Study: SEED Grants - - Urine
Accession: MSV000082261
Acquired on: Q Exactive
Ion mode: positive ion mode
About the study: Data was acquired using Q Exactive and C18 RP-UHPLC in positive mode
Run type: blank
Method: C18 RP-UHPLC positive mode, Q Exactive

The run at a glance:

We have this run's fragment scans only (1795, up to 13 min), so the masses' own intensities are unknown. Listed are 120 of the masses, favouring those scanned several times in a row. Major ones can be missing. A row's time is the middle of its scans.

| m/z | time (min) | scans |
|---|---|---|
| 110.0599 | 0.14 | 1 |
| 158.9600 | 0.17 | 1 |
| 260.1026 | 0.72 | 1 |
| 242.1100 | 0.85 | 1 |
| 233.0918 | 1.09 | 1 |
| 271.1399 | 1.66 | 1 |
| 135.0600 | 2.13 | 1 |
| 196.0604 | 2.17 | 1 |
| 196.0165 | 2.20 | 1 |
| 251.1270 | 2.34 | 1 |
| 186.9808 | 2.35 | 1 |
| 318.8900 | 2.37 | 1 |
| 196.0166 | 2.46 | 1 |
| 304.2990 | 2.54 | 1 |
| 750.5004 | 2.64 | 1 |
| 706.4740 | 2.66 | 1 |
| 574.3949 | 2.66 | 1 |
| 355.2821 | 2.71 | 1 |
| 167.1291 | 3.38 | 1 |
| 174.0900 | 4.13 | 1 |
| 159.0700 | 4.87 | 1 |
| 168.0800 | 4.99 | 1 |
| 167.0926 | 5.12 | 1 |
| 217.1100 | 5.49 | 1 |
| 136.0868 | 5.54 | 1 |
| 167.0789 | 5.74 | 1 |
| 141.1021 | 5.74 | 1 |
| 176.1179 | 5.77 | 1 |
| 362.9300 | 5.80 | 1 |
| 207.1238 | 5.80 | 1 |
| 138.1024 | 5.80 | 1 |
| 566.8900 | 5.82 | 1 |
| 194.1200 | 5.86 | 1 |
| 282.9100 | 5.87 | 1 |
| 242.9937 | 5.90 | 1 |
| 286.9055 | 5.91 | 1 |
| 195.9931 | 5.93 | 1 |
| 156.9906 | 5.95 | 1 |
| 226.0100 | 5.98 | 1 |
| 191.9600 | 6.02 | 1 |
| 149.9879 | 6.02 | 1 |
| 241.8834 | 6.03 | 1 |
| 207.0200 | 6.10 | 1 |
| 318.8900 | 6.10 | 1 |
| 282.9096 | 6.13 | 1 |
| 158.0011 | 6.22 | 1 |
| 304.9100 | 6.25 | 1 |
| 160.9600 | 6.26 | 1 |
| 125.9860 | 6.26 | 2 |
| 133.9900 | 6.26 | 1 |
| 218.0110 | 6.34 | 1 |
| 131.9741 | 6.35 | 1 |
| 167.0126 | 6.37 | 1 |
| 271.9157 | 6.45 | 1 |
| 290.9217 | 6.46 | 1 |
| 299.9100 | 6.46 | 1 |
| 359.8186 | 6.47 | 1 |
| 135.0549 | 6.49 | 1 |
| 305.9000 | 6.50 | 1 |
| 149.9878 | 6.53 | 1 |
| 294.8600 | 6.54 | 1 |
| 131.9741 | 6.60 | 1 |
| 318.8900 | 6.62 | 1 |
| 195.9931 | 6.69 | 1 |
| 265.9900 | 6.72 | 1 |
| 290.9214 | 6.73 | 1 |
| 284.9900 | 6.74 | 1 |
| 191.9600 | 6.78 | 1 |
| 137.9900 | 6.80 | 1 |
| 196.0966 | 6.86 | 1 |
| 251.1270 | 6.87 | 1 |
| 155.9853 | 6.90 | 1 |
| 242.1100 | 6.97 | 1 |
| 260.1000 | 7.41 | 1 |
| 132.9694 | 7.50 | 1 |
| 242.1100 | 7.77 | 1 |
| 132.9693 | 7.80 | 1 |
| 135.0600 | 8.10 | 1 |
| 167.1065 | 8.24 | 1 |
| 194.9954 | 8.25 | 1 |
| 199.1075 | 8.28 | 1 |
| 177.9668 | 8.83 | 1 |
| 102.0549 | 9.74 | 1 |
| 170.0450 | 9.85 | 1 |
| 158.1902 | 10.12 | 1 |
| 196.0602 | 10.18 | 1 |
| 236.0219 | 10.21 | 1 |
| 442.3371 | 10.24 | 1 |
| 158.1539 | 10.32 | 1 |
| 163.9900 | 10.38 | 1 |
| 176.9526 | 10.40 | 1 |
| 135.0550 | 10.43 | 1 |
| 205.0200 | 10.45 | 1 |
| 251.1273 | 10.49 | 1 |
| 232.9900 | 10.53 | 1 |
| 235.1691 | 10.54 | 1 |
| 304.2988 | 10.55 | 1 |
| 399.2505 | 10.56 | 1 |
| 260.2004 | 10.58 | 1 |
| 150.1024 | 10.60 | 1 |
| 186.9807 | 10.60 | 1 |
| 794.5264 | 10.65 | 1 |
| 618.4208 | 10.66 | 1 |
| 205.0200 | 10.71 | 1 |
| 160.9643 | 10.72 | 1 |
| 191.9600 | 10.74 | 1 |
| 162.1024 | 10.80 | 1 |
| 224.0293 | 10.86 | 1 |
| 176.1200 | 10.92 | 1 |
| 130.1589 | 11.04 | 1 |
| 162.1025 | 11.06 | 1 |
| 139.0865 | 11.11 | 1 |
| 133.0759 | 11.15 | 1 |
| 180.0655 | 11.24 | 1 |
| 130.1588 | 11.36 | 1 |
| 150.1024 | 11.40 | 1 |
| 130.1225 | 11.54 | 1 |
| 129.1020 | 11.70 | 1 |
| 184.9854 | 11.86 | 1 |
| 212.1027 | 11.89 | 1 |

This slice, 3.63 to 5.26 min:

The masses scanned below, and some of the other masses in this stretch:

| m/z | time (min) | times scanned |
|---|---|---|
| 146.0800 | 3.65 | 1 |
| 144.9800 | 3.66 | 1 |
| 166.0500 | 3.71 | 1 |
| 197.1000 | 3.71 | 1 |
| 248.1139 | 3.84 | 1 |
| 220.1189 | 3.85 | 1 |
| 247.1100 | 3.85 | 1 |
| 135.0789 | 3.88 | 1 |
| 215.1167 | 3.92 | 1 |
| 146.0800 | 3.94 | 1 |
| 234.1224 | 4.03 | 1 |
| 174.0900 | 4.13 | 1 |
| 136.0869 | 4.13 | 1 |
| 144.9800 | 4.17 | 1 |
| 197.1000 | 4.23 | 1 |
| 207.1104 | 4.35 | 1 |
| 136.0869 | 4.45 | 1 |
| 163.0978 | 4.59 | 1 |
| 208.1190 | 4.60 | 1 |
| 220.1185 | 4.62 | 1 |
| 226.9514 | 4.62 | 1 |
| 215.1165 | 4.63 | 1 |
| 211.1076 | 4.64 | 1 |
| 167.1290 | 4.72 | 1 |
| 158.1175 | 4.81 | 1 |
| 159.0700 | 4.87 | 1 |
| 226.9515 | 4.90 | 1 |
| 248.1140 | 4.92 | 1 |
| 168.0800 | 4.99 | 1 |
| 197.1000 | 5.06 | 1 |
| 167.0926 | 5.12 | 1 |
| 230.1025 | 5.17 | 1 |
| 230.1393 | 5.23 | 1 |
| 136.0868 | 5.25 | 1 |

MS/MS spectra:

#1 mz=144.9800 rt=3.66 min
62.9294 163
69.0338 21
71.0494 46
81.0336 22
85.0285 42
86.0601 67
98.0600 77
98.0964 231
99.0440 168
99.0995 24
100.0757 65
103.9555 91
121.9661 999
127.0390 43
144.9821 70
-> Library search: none. No confident formula.

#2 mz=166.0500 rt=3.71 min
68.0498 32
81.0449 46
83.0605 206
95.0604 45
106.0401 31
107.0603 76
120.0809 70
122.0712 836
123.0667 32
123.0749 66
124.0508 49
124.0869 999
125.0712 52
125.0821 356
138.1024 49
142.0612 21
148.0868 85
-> Ion formula probably C8H8NO3+. The call may need more than this one scan. Some main peaks are unassigned, so the spectrum may be mixed.

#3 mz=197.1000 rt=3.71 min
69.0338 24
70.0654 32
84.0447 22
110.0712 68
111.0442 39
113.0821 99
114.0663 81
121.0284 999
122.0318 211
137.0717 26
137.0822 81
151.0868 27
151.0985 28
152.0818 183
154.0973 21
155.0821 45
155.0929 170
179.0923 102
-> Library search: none. No confident formula. By mass alone: 114.0663 C4H8N3O+, 113.0821 C4H9N4+.

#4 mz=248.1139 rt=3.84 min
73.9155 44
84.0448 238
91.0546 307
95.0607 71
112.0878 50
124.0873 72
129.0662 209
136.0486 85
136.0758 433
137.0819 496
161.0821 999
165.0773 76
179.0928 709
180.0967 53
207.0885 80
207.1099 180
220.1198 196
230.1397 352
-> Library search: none. Formula candidates: C11H14N5O2+, score 0.89. If right, neutral C11H13N5O2, [M+H]+. Assuming C11H14N5O2+: assigned product ions: 220.1198 C10H14N5O+, 207.0885 C9H11N4O2+, 179.0928 C8H11N4O+, 165.0773 C7H9N4O+, 161.0821 C8H9N4+, 137.0819 C6H9N4+, 136.0758 C8H10NO+, 129.0662 C5H9N2O2+, 124.0873 C6H10N3+, 95.0607 C5H7N2+, 91.0546 C7H7+, 84.0448 C4H6NO+. Neutral losses: CO to 220.1198.

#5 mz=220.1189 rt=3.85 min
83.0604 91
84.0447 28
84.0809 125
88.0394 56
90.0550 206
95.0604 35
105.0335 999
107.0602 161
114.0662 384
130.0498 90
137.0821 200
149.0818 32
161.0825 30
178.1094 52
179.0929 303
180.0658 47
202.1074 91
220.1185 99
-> Ion formula probably C10H14N5O+. Another ion of the same compound would help confirm this. Confidence 0.77.
Annotated peaks:
220.1185: C10H14N5O+ (precursor)
179.0929: C8H11N4O+ loss of C2H3N
178.1094: C8H12N5+ loss of C2H2O
137.0821: C6H9N4+ loss of C4H5NO
114.0662: C4H8N3O+
107.0602: C6H7N2+
105.0335: C7H5O+
84.0809: C5H10N+
83.0604: C4H7N2+

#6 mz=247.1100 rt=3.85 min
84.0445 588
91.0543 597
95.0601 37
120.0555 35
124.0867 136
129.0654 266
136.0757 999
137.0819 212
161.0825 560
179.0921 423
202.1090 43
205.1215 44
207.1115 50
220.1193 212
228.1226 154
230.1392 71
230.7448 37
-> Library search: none. No confident formula. By mass alone: 129.0654 C5H9N2O2+, 91.0543 C7H7+, 84.0445 C4H6NO+. Commonly read as 91.0543 (benzyl or tropylium), 84.0445 (glutamate or glutamine fragment), though other structures fit.

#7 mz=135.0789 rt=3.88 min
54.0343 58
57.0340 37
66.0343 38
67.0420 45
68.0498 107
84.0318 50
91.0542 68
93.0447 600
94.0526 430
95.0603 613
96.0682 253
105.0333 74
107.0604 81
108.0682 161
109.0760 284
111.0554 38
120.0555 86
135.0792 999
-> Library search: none. No confident formula. Neutral losses: HCN to 108.0682. By mass alone: 120.0555 C6H6N3+, 107.0604 C6H7N2+, 95.0603 C5H7N2+, 93.0447 C5H5N2+, 91.0542 C7H7+, 68.0498 C4H6N+, 66.0343 C4H4N+, 57.0340 C3H5O+.

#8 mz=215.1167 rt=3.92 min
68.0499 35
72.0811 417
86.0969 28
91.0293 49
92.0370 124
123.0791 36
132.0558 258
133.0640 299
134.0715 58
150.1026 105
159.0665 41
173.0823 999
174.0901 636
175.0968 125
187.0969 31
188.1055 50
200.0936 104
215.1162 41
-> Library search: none. No confident formula. By mass alone: 72.0811 C4H10N+.

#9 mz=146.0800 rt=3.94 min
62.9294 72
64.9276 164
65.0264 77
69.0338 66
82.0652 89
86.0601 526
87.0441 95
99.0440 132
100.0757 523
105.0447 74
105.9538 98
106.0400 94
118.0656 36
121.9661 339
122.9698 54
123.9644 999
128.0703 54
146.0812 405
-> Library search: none. No confident formula. Neutral losses: CH2O2 to 100.0757, C2H4O2 to 86.0601. By mass alone: 100.0757 C5H10NO+, 99.0440 C5H7O2+, 87.0441 C4H7O2+, 86.0601 C4H8NO+, 82.0652 C5H8N+, 69.0338 C4H5O+.

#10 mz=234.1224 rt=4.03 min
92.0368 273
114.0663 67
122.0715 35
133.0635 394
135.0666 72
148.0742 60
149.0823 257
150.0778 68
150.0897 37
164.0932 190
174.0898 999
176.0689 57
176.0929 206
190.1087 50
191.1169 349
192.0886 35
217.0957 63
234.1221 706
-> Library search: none. No confident formula. Neutral losses: HNCO to 191.1169. By mass alone: 114.0663 C4H8N3O+.

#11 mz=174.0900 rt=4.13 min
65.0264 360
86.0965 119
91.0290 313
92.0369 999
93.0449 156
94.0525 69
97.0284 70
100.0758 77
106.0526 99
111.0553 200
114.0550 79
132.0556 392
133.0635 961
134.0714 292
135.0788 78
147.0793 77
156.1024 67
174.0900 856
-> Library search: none. No confident formula. By mass alone: 134.0714 C7H8N3+, 132.0556 C7H6N3+, 100.0758 C5H10NO+, 86.0965 C5H12N+.

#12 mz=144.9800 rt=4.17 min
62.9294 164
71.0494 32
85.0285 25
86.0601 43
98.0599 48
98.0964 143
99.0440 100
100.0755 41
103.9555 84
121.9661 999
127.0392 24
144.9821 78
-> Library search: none. No confident formula.

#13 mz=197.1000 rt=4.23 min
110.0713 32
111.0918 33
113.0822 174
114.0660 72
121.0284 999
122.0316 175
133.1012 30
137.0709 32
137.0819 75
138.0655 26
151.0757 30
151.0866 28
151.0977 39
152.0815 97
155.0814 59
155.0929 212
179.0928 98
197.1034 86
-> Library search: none. No confident formula. By mass alone: 114.0660 C4H8N3O+, 113.0822 C4H9N4+.

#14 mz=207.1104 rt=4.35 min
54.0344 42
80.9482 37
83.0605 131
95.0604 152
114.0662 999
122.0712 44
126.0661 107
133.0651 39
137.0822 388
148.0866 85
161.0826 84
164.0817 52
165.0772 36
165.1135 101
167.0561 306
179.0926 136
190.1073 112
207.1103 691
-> Ion formula probably C9H16N2NaO2+. Another ion of the same compound would help confirm this.

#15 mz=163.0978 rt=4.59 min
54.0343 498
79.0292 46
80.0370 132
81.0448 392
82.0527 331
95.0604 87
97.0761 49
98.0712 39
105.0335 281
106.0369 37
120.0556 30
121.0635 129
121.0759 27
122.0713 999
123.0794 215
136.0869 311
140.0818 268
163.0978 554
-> The ion is C8H11N4+. Confidence 1.00.
Annotated peaks:
163.0978: C8H11N4+ (precursor)
136.0869: C7H10N3+ loss of HCN
123.0794: C6H9N3+•
122.0713: C6H8N3+ loss of C2H3N
121.0635: C6H7N3+•
97.0761: C5H9N2+ loss of C3H2N2
95.0604: C5H7N2+ loss of C3H4N2
81.0448: C4H5N2+ loss of C4H6N2
80.0370: C4H4N2+•
79.0292: C4H3N2+ loss of C4H8N2
54.0343: C3H4N+

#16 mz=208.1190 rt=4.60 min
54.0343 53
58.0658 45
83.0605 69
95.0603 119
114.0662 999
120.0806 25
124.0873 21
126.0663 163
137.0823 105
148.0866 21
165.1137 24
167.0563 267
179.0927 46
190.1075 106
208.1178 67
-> Ion formula probably C9H14N5O+. Confidence 0.84.
Annotated peaks:
208.1178: C9H14N5O+ (precursor)
179.0927: C8H11N4O+ loss of CH3N
137.0823: C6H9N4+ loss of C3H5NO
126.0663: C5H8N3O+ loss of C4H6N2
114.0662: C4H8N3O+ loss of C5H6N2
95.0603: C5H7N2+
83.0605: C4H7N2+
58.0658: C3H8N+
54.0343: C3H4N+

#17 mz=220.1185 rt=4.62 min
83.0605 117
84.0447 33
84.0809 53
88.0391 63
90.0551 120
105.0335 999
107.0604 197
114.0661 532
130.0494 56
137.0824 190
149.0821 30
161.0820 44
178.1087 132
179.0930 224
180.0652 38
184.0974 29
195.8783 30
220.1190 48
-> Ion formula probably C10H14N5O+. Another ion of the same compound would help confirm this. Confidence 0.58.
Annotated peaks:
220.1190: C10H14N5O+ (precursor)
179.0930: C8H11N4O+ loss of C2H3N
178.1087: C8H12N5+ loss of C2H2O
161.0820: C8H9N4+ loss of C2H5NO
137.0824: C6H9N4+ loss of C4H5NO
114.0661: C4H8N3O+
107.0604: C6H7N2+
105.0335: C7H5O+
84.0809: C5H10N+
83.0605: C4H7N2+

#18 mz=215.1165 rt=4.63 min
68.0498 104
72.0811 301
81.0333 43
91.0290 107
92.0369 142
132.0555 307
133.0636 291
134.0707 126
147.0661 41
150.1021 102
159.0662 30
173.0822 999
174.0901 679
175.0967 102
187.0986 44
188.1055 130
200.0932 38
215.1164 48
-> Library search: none. No confident formula. Neutral losses: HCN to 188.1055. By mass alone: 91.0290 C5H3N2+, 72.0811 C4H10N+, 68.0498 C4H6N+.

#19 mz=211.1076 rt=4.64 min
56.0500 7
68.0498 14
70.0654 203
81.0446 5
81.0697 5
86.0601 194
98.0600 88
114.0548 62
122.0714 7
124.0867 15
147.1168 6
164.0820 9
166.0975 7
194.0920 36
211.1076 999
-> Likely formula C10H14N2O3 ([M+H]+, ion C10H15N2O3+). Confidence 0.96. Class: Carboxylic acids and derivatives.
Annotated peaks:
211.1076: C10H15N2O3+ (precursor)
114.0548: C5H8NO2+ loss of C5H7NO
98.0600: C5H8NO+
86.0601: C4H8NO+
70.0654: C4H8N+
68.0498: C4H6N+
Structure candidates for C10H14N2O3 [M+H]+, most likely first:
38% Cyclic-Pro-hyp, O=C1C2CC(O)CN2C(=O)C2CCCN12
62% other

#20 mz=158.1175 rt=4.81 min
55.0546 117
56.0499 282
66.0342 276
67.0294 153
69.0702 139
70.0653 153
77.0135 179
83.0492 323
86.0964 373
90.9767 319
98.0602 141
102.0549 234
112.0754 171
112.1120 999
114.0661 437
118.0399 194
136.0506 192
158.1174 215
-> Likely formula C8H15NO2 ([M+H]+, ion C8H16NO2+). Confidence 0.84.
Annotated peaks:
158.1174: C8H16NO2+ (precursor)
112.1120: C7H14N+ loss of CH2O2
112.0754: C6H10NO+ loss of C2H6O
102.0549: C4H8NO2+ loss of C4H8
98.0602: C5H8NO+ loss of C3H8O
86.0964: C5H12N+ loss of C3H4O2
83.0492: C5H7O+ loss of C3H9NO
70.0653: C4H8N+ loss of C4H8O2
69.0702: C5H9+ loss of C3H7NO2
66.0342: C4H4N+
56.0499: C3H6N+
55.0546: C4H7+

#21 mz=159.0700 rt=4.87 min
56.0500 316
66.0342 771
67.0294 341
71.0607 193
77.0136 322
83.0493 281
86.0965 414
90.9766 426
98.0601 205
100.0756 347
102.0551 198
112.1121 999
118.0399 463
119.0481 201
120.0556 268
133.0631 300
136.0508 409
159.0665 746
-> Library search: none. No confident formula. By mass alone: 100.0756 C5H10NO+, 98.0601 C5H8NO+, 86.0965 C5H12N+, 83.0493 C5H7O+, 71.0607 C3H7N2+, 67.0294 C3H3N2+, 66.0342 C4H4N+, 56.0500 C3H6N+. Commonly read as 86.0965 (leucine or isoleucine immonium), though other structures fit.

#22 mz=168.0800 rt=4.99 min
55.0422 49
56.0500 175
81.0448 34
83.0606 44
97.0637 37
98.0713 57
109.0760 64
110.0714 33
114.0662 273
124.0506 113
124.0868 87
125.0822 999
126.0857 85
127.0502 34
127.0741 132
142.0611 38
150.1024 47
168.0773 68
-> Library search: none. No confident formula.

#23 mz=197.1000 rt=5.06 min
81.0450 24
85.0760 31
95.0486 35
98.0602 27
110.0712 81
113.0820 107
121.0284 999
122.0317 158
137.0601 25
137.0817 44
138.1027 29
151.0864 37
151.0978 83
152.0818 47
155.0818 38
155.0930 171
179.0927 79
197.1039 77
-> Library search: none. No confident formula. By mass alone: 113.0820 C4H9N4+.

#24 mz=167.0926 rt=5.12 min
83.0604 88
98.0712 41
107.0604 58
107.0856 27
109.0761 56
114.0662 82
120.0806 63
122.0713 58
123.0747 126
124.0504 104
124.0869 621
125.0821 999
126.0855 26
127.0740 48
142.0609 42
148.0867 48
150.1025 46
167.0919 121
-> Likely formula C7H10N4O ([M+H]+, ion C7H11N4O+). Confidence 0.86.
Annotated peaks:
167.0919: C7H11N4O+ (precursor)
125.0821: C5H9N4+ loss of C2H2O
124.0869: C6H10N3+ loss of HNCO
124.0504: C5H6N3O+ loss of C2H5N
122.0713: C6H8N3+ loss of CH3NO
114.0662: C4H8N3O+ loss of C3H3N
109.0761: C6H9N2+ loss of CH2N2O
107.0604: C6H7N2+ loss of CH4N2O
98.0712: C4H8N3+ loss of C3H3NO
83.0604: C4H7N2+ loss of C3H4N2O
Structure candidates for C7H10N4O [M+H]+, most likely first:
15% N-(2-amino-6-methylpyrimidin-4-yl)acetamide, CC(=O)Nc1cc(C)nc(N)n1
5% CC(=O)Nc1nc(C)nc(C)n1 (in silico)
80% other

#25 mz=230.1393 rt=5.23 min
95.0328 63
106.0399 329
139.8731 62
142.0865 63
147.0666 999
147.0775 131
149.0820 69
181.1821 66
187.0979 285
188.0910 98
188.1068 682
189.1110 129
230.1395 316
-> Ion formula probably C12H16N5+. Another ion of the same compound would help confirm this. Confidence 0.86.
Annotated peaks:
230.1395: C12H16N5+ (precursor)
187.0979: C10H11N4+ loss of C2H5N
149.0820: C7H9N4+ loss of C5H7N
147.0666: C7H7N4+ loss of C5H9N
106.0399: C5H4N3+

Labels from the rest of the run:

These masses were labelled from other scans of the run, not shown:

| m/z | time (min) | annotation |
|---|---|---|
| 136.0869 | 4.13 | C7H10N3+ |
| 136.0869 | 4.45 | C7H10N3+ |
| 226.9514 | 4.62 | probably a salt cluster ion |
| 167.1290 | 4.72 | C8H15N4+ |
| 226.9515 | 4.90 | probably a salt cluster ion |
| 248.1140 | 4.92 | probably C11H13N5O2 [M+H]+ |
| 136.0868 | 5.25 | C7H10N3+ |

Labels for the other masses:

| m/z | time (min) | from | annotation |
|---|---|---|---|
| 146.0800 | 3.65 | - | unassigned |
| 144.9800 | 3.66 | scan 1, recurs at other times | unassigned (perhaps background, or a peak's tail) |
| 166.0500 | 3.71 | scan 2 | tentatively C8H8NO3+ (the spectrum may be mixed) |
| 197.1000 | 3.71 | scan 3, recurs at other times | unassigned (perhaps background, or a peak's tail) |
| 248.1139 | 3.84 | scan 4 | unassigned |
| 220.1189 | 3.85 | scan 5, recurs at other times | tentatively C10H14N5O+ (perhaps background, or a peak's tail) |
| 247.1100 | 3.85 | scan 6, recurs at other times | unassigned (perhaps background, or a peak's tail) |
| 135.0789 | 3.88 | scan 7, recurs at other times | unassigned (perhaps background, or a peak's tail) |
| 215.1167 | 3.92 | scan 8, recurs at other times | unassigned (perhaps background, or a peak's tail) |
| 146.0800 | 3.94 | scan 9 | unassigned |
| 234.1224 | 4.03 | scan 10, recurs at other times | unassigned (perhaps background, or a peak's tail) |
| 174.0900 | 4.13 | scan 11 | unassigned |
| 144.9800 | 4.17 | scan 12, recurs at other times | unassigned (perhaps background, or a peak's tail) |
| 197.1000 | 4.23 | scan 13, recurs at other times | unassigned (perhaps background, or a peak's tail) |
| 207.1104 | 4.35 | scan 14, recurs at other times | tentatively C9H16N2NaO2+ (perhaps background, or a peak's tail) |
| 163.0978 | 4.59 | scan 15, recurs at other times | C8H11N4+ (perhaps background, or a peak's tail) |
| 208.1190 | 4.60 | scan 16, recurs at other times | tentatively C9H14N5O+ (perhaps background, or a peak's tail) |
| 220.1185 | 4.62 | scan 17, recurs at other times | tentatively C10H14N5O+ (perhaps background, or a peak's tail) |
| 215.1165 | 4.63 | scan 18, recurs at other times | unassigned (perhaps background, or a peak's tail) |
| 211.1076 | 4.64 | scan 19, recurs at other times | probably C10H14N2O3 [M+H]+ (perhaps background, or a peak's tail) |
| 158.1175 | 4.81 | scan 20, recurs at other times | probably C8H15NO2 [M+H]+ (perhaps background, or a peak's tail) |
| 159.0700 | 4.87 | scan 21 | unassigned |
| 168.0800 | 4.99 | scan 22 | unassigned |
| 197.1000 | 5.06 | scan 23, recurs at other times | unassigned (perhaps background, or a peak's tail) |
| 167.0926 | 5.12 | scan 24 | probably C7H10N4O [M+H]+ |
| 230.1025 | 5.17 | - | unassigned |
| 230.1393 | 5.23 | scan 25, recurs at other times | tentatively C12H16N5+ (perhaps background, or a peak's tail) |